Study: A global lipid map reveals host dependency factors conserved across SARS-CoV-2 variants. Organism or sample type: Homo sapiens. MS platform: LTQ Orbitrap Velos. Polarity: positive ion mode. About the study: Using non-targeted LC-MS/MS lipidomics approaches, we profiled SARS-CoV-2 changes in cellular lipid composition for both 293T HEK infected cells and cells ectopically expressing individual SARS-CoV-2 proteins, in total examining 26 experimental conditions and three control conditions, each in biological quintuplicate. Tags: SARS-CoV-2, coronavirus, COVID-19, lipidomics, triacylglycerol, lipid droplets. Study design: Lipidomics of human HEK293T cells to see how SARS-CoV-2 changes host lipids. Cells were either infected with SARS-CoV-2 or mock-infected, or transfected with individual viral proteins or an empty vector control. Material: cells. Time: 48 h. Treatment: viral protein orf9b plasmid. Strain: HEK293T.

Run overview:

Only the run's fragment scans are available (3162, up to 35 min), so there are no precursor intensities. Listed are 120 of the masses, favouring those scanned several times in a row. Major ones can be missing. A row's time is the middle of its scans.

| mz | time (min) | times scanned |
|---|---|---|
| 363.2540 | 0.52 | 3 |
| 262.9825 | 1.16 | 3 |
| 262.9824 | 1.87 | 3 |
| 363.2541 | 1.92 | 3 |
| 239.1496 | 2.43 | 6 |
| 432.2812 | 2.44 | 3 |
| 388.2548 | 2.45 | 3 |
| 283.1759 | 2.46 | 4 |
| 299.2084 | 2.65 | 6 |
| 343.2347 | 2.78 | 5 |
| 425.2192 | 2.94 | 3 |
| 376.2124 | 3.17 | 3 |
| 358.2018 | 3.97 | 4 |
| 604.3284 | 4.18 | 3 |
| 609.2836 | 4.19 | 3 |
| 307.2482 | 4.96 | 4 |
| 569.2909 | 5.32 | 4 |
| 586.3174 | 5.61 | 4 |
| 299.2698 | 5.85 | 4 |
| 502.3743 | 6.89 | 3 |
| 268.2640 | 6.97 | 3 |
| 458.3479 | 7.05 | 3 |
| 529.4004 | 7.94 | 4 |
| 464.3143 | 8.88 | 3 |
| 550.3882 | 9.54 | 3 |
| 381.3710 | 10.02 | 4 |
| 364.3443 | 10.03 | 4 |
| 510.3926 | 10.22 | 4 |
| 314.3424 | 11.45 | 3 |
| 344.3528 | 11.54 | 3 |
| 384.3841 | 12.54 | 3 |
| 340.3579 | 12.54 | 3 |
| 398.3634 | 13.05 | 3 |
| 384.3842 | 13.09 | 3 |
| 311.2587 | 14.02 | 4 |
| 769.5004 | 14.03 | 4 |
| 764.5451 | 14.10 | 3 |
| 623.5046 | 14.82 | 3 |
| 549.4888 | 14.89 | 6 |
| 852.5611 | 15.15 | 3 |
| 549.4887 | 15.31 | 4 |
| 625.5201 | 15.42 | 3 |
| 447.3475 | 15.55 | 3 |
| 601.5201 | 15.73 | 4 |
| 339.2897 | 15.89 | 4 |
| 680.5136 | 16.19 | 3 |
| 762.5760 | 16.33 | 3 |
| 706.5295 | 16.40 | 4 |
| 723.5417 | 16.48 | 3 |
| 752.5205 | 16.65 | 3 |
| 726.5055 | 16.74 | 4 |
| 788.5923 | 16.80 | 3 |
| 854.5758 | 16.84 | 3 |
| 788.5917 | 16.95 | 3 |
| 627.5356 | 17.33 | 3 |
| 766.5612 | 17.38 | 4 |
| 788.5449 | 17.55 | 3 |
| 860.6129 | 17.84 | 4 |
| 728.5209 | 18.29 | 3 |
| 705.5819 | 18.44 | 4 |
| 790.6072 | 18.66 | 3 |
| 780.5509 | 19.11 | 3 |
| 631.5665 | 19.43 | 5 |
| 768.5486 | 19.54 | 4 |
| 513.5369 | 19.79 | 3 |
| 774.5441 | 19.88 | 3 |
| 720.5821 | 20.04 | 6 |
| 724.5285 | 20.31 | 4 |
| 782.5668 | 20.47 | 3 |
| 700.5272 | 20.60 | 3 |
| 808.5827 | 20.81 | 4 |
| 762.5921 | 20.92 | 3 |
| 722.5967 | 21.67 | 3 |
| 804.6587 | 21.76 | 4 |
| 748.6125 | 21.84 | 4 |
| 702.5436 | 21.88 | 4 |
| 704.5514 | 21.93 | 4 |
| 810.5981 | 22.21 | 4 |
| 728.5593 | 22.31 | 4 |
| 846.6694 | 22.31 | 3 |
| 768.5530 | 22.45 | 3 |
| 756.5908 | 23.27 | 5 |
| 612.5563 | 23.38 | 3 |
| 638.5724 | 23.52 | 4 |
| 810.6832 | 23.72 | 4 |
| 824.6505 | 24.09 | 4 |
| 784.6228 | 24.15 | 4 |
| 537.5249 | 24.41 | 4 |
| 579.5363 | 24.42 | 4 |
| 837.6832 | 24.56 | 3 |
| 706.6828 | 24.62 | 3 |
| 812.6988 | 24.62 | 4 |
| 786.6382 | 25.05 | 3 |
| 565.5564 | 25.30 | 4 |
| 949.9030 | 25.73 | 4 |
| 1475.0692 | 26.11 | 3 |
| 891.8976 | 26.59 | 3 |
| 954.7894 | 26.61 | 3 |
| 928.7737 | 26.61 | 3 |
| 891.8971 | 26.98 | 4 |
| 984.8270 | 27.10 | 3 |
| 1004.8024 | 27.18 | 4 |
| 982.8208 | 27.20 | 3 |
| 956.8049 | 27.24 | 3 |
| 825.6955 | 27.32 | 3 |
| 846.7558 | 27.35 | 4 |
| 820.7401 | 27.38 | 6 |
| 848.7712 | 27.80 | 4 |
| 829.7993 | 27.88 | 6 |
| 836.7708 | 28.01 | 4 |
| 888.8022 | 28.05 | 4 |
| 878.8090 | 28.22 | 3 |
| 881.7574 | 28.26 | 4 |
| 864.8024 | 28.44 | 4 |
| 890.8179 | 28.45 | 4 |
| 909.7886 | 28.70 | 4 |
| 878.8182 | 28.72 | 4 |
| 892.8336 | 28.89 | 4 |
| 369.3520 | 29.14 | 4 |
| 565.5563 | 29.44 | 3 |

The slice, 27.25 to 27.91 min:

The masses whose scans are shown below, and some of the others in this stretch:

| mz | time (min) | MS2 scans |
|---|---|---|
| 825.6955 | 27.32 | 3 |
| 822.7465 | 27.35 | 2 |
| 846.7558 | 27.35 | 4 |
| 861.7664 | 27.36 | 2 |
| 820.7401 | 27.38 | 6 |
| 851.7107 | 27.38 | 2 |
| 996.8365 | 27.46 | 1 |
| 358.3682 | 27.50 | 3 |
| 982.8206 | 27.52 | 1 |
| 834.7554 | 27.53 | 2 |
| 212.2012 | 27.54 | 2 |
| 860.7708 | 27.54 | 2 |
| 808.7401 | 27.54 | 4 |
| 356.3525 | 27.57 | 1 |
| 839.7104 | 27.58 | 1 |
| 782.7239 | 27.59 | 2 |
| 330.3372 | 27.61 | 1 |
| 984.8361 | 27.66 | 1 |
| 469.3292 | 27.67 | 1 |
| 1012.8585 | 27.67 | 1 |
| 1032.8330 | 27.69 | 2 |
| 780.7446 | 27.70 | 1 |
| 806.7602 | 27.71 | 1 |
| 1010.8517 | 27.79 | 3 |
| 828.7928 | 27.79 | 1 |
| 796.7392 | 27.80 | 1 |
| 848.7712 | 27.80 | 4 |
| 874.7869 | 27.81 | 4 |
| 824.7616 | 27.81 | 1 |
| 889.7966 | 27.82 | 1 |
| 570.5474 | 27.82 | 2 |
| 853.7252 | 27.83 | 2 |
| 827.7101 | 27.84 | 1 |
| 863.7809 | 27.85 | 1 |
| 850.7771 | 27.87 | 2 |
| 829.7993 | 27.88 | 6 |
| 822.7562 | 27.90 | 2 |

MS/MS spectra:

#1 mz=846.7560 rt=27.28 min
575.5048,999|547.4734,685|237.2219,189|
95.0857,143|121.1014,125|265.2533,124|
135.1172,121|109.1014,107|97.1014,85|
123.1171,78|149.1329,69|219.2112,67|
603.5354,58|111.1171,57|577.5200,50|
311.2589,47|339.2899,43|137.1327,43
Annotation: triacylglycerol; TG 50:3; C53H96O6; [M+NH4]+. Only the total of carbons and double bonds is known.
Annotated peaks:
603.5354 C39H71O4+
577.5200 C37H69O4+
575.5048 C37H67O4+
547.4734 C35H63O4+
339.2899 C21H39O3+
311.2589 C19H35O3+
265.2533 C18H33O+
237.2219 C16H29O+
219.2112 C16H27+
149.1329 C11H17+
137.1327 C10H17+
135.1172 C10H15+
123.1171 C9H15+
121.1014 C9H13+
111.1171 C8H15+
109.1014 C8H13+
97.1014 C7H13+
95.0857 C7H11+

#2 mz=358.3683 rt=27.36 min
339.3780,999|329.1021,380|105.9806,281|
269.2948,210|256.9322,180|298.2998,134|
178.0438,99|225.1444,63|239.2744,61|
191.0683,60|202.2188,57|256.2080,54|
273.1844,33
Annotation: Best ion formula, uncertain: C22H48NO2+. Some main peaks are unassigned, so the spectrum may be mixed.

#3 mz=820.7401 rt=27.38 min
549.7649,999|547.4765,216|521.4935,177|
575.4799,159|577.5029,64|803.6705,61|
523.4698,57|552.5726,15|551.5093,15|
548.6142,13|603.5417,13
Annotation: Best ion formula, uncertain: C51H98NO6+. Some main peaks are unassigned, so the spectrum may be mixed.

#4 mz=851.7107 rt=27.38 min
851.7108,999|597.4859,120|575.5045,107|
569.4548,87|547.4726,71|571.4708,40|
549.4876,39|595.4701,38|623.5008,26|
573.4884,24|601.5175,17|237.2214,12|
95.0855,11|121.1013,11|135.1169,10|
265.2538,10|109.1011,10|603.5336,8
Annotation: Elutes with scan 1, and together they fit one molecule, C53H96O6, as [M+NH4]+ there and [M+Na]+ here. The ion is then C53H96NaO6+.
Annotated peaks:
851.7108 C53H96NaO6+ precursor
623.5008 C39H68NaO4+
601.5175 C37H70NaO4+
597.4859 C37H66NaO4+
595.4701 C37H64NaO4+
575.5045 C37H67O4+
573.4884 C37H65O4+
571.4708 C35H64NaO4+
569.4548 C35H62NaO4+
547.4726 C35H63O4+
265.2538 C18H33O+
237.2214 C16H29O+
135.1169 C10H15+
121.1013 C9H13+
109.1011 C8H13+
95.0855 C7H11+

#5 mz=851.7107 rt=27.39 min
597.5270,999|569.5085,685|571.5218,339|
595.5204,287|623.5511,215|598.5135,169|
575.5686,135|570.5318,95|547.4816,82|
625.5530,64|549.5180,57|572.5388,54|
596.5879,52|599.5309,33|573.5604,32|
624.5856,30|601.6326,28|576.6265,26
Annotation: Elutes with scan 1, and the two masses fit one molecule, C53H96O6, as [M+NH4]+ there and [M+Na]+ here. The ion is then C53H96NaO6+.

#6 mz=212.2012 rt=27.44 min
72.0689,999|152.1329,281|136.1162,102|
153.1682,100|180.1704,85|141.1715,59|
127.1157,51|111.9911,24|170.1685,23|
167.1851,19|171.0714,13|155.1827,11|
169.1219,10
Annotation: Best ion formula, uncertain: C13H26NO+. Some main peaks are unassigned, so the spectrum may be mixed.

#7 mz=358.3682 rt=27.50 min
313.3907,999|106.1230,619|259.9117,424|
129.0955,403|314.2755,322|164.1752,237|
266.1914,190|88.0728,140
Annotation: Best ion formula, uncertain: C22H48NO2+. Some main peaks are unassigned, so the spectrum may be mixed.

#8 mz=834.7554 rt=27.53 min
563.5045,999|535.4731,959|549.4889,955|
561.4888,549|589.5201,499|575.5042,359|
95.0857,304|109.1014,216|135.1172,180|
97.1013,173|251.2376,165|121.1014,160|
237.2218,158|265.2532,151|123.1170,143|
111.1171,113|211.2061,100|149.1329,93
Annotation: Level 3: TG 49:2 | C52H96O6 | [M+NH4]+.
Annotated peaks:
589.5201 C38H69O4+
575.5042 C37H67O4+
563.5045 C36H67O4+
561.4888 C36H65O4+
549.4889 C35H65O4+
535.4731 C34H63O4+
265.2532 C18H33O+
251.2376 C17H31O+
237.2218 C16H29O+
211.2061 C14H27O+
149.1329 C11H17+
135.1172 C10H15+
123.1170 C9H15+
121.1014 C9H13+
111.1171 C8H15+
109.1014 C8H13+
97.1013 C7H13+
95.0857 C7H11+

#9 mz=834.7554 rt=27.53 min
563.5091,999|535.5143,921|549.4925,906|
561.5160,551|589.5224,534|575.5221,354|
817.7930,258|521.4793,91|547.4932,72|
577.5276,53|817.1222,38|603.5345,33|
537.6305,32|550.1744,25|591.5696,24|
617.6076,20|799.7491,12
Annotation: The ion is C52H100NO6+.

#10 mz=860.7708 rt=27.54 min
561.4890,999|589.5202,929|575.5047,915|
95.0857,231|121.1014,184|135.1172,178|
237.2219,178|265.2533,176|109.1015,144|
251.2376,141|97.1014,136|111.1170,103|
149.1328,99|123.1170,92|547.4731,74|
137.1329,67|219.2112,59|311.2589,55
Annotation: [M+NH4]+ of TG 51:3, C54H98O6 (rule-based lipid annotation). Only the total of carbons and double bonds is known.
Annotated peaks:
589.5202 C38H69O4+
575.5047 C37H67O4+
561.4890 C36H65O4+
547.4731 C35H63O4+
311.2589 C19H35O3+
265.2533 C18H33O+
251.2376 C17H31O+
237.2219 C16H29O+
219.2112 C16H27+
149.1328 C11H17+
137.1329 C10H17+
135.1172 C10H15+
123.1170 C9H15+
121.1014 C9H13+
111.1170 C8H15+
109.1015 C8H13+
97.1014 C7H13+
95.0857 C7H11+

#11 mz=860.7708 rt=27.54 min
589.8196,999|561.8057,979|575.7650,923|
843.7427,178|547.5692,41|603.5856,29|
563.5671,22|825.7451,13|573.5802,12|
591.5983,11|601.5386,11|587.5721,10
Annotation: Best ion formula, uncertain: C54H102NO6+. Some main peaks are unassigned, so the spectrum may be mixed.

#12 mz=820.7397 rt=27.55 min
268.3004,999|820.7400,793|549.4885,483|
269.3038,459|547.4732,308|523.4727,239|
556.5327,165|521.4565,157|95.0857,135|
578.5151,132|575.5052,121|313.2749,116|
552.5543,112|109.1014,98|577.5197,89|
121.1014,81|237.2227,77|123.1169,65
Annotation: The ion is C51H98NO6+. Confidence 1.00. Likely class: Glycerolipids.
Annotated peaks:
820.7400 C51H98NO6+ precursor
578.5151 C36H68NO4+
577.5197 C37H69O4+
575.5052 C37H67O4+
556.5327 C34H70NO4+
549.4885 C35H65O4+
547.4732 C35H63O4+
523.4727 C33H63O4+
521.4565 C33H61O4+
313.2749 C19H37O3+
268.3004 C18H38N+
123.1169 C9H15+
121.1014 C9H13+
109.1014 C8H13+
95.0857 C7H11+

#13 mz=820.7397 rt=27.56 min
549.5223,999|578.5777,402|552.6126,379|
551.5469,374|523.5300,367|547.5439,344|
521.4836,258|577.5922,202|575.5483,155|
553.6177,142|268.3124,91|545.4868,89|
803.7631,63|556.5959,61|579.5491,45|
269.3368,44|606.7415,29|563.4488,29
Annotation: Best ion formula, uncertain: C51H98NO6+.

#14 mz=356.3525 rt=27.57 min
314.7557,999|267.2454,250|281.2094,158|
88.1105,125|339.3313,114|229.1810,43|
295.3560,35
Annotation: The ion is C22H46NO2+. Some main peaks are unassigned, so the spectrum may be mixed.

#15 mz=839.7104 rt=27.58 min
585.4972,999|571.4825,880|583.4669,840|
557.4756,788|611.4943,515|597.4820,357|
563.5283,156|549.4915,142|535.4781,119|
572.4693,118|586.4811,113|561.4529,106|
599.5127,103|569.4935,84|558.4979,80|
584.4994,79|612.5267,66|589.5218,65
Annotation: Comes out with scan 8, and together they fit one molecule, C52H96O6, as [M+NH4]+ there and [M+Na]+ here. That would make the ion C52H96NaO6+.

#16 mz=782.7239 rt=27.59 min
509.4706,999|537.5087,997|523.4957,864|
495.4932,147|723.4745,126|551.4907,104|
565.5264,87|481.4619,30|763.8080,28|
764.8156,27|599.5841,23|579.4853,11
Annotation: The ion is C48H96NO6+.

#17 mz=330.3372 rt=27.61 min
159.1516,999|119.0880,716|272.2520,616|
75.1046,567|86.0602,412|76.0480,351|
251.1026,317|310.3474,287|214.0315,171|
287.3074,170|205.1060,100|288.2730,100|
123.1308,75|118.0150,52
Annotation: Best ion formula, uncertain: C20H44NO2+. Some main peaks are unassigned, so the spectrum may be mixed.

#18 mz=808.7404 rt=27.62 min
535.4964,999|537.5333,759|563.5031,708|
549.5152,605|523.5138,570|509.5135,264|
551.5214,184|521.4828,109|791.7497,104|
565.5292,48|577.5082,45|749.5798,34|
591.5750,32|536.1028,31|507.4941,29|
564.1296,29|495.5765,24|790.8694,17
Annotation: Best ion formula, uncertain: C50H98NO6+.

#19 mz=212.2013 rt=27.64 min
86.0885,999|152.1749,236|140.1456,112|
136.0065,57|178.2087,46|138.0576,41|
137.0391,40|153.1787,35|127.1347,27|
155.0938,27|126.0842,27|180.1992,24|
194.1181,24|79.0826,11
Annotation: Best ion formula, uncertain: C13H26NO+. This scan alone may not settle the call. Some main peaks are unassigned, so the spectrum may be mixed.

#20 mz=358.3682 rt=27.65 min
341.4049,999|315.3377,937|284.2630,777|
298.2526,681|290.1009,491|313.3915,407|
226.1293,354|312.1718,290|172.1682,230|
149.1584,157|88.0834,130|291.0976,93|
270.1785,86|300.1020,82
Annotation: Best ion formula, uncertain: C22H48NO2+.

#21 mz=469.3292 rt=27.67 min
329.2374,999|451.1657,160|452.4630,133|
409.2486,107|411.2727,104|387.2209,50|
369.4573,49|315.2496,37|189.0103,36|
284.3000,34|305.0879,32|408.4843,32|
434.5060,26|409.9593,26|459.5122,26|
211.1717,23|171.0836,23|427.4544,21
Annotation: Best ion formula, uncertain: C28H46NaO4+. This scan alone may not settle the call. Some main peaks are unassigned, so the spectrum may be mixed.

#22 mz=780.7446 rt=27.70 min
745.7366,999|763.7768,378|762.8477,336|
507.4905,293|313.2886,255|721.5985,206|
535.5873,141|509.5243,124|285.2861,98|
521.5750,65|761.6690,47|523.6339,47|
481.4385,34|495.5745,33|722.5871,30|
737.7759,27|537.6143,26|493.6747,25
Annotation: Best ion formula, uncertain: C49H98NO5+.

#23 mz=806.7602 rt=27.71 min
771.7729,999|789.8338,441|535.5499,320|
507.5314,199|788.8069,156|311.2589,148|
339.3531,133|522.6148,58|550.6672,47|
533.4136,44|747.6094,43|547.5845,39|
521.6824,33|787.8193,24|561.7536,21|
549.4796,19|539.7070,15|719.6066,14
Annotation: Best ion formula, uncertain: C51H100NO5+. Some main peaks are unassigned, so the spectrum may be mixed.

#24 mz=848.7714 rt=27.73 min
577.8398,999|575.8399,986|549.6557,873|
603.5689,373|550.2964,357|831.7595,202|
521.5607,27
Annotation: Best ion formula, uncertain: C53H102NO6+. Some main peaks are unassigned, so the spectrum may be mixed.

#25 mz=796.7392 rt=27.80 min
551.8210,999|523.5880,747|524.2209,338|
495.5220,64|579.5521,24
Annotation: Best ion formula, uncertain: C49H98NO6+. This scan alone may not settle the call. Some main peaks are unassigned, so the spectrum may be mixed.

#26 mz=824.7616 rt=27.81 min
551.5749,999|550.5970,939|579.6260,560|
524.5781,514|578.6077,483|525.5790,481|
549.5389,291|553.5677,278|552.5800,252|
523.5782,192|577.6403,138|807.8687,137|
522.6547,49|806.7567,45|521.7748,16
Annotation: Best ion formula, uncertain: C51H100NO6+. What was isolated is the M+2 isotope of that ion.

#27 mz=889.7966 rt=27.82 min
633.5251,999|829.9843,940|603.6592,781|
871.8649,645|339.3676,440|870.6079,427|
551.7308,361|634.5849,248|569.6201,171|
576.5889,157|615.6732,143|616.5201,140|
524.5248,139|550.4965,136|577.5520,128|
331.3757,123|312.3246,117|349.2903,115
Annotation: Best ion formula, uncertain: C55H105N2O6+. Another ion of the same compound would help confirm this.

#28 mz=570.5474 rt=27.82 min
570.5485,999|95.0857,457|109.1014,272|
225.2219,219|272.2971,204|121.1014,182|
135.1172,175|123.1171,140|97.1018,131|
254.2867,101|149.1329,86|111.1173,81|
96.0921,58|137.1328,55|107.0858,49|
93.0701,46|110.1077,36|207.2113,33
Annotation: By mass alone: 149.1329 C11H17+, 137.1328 C10H17+, 135.1172 C10H15+, 123.1171 C9H15+, 121.1014 C9H13+, 111.1173 C8H15+, 109.1014 C8H13+, 107.0858 C8H11+, 97.1018 C7H13+, 95.0857 C7H11+, 93.0701 C7H9+. Ranked ion formulas (unconfirmed): C35H72NO4+ 0.47. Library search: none.

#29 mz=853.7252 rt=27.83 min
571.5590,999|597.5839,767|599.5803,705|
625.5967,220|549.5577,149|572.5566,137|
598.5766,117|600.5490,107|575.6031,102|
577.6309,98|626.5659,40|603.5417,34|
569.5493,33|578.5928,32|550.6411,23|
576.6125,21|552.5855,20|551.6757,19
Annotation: The ion is C53H98NaO6+. This scan alone may not settle the call.

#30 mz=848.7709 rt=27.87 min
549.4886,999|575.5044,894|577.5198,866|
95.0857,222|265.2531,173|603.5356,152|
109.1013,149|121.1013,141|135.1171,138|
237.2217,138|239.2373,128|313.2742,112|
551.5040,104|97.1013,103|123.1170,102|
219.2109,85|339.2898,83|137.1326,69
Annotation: triacylglycerol; TG 50:2; C53H98O6; [M+NH4]+. Sum composition; the individual chains are not resolved.
Annotated peaks:
603.5356 C39H71O4+
577.5198 C37H69O4+
575.5044 C37H67O4+
551.5040 C35H67O4+
549.4886 C35H65O4+
339.2898 C21H39O3+
313.2742 C19H37O3+
265.2531 C18H33O+
239.2373 C16H31O+
237.2217 C16H29O+
219.2109 C16H27+
137.1326 C10H17+
135.1171 C10H15+
123.1170 C9H15+
121.1013 C9H13+
109.1013 C8H13+
97.1013 C7H13+
95.0857 C7H11+

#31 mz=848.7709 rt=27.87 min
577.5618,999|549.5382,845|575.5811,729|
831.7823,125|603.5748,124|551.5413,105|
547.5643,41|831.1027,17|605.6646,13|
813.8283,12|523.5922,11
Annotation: Best ion formula, uncertain: C53H102NO6+. This scan alone may not settle the call.

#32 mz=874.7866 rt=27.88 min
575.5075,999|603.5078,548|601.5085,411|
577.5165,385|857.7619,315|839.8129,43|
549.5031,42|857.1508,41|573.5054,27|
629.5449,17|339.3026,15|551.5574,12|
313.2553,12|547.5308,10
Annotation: The ion is C55H104NO6+.

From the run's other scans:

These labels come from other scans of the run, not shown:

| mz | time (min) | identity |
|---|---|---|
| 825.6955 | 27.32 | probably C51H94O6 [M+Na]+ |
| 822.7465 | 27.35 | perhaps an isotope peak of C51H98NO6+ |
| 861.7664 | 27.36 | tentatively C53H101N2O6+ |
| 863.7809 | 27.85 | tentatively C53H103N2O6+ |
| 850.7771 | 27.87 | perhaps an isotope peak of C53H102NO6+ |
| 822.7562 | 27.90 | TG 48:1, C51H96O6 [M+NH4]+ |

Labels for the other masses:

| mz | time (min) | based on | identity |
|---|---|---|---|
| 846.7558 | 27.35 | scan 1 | TG 50:3, C53H96O6 [M+NH4]+ |
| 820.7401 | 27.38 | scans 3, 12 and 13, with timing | probably [M+NH4]+ of the molecule that gives 825.6955 (C51H94O6) |
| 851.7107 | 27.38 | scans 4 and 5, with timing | probably [M+Na]+ of the molecule that gives 846.7558 (TG 50:3) |
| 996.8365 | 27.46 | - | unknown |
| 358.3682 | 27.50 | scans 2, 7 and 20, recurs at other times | tentatively C22H48NO2+ (the spectrum may be mixed) (perhaps background, or a peak's tail) |
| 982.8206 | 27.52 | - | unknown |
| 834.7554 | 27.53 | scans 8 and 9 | TG 49:2, C52H96O6 [M+NH4]+ |
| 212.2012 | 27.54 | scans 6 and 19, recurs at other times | tentatively C13H26NO+ (the spectrum may be mixed) (perhaps background, or a peak's tail) |
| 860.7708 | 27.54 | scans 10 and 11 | TG 51:3, C54H98O6 [M+NH4]+ |
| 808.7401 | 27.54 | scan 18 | tentatively C50H98NO6+ |
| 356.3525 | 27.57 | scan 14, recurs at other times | probably C22H46NO2+ (the spectrum may be mixed) (perhaps background, or a peak's tail) |
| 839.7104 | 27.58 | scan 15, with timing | probably [M+Na]+ of the molecule that gives 834.7554 (TG 49:2) |
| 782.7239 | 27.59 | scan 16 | probably C48H96NO6+ |
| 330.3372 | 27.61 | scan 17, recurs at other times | tentatively C20H44NO2+ (the spectrum may be mixed) (perhaps background, or a peak's tail) |
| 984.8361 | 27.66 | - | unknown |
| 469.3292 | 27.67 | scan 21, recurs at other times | tentatively C28H46NaO4+ (the spectrum may be mixed) (perhaps background, or a peak's tail) |
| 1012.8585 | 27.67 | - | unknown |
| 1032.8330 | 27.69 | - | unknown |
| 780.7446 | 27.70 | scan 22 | tentatively C49H98NO5+ |
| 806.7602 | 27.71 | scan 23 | tentatively C51H100NO5+ (the spectrum may be mixed) |
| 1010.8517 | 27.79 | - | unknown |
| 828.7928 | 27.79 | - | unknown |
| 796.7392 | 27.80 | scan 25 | tentatively C49H98NO6+ (the spectrum may be mixed) |
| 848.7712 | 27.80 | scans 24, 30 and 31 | TG 50:2, C53H98O6 [M+NH4]+ |
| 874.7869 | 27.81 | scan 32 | probably C55H104NO6+ |
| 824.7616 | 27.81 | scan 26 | perhaps an isotope peak of C51H100NO6+ |
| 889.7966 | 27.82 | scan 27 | tentatively C55H105N2O6+ |
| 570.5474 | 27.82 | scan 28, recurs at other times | unknown (perhaps background, or a peak's tail) |
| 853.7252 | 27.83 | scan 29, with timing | probably [M+Na]+ of the molecule that gives 848.7712 (TG 50:2) |
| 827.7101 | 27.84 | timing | probably [M+Na]+ of the molecule that gives 822.7562 (TG 48:1) |
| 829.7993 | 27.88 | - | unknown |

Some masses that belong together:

- At 27.32 min, 2 masses probably come from one molecule, C51H94O6: 825.6955 [M+Na]+ and 820.7401 [M+NH4]+.
- At 27.35 min, 2 masses probably come from one molecule, TG 50:3 (C53H96O6): 846.7558 [M+NH4]+ and 851.7107 [M+Na]+.
- At 27.53 min, 2 masses probably come from one molecule, TG 49:2 (C52H96O6): 834.7554 [M+NH4]+ and 839.7104 [M+Na]+.
- At 27.80 min, 2 masses probably come from one molecule, TG 50:2 (C53H98O6): 848.7712 [M+NH4]+ and 853.7252 [M+Na]+.
- At 27.90 min, 2 masses probably come from one molecule, TG 48:1 (C51H96O6): 822.7562 [M+NH4]+ and 827.7101 [M+Na]+.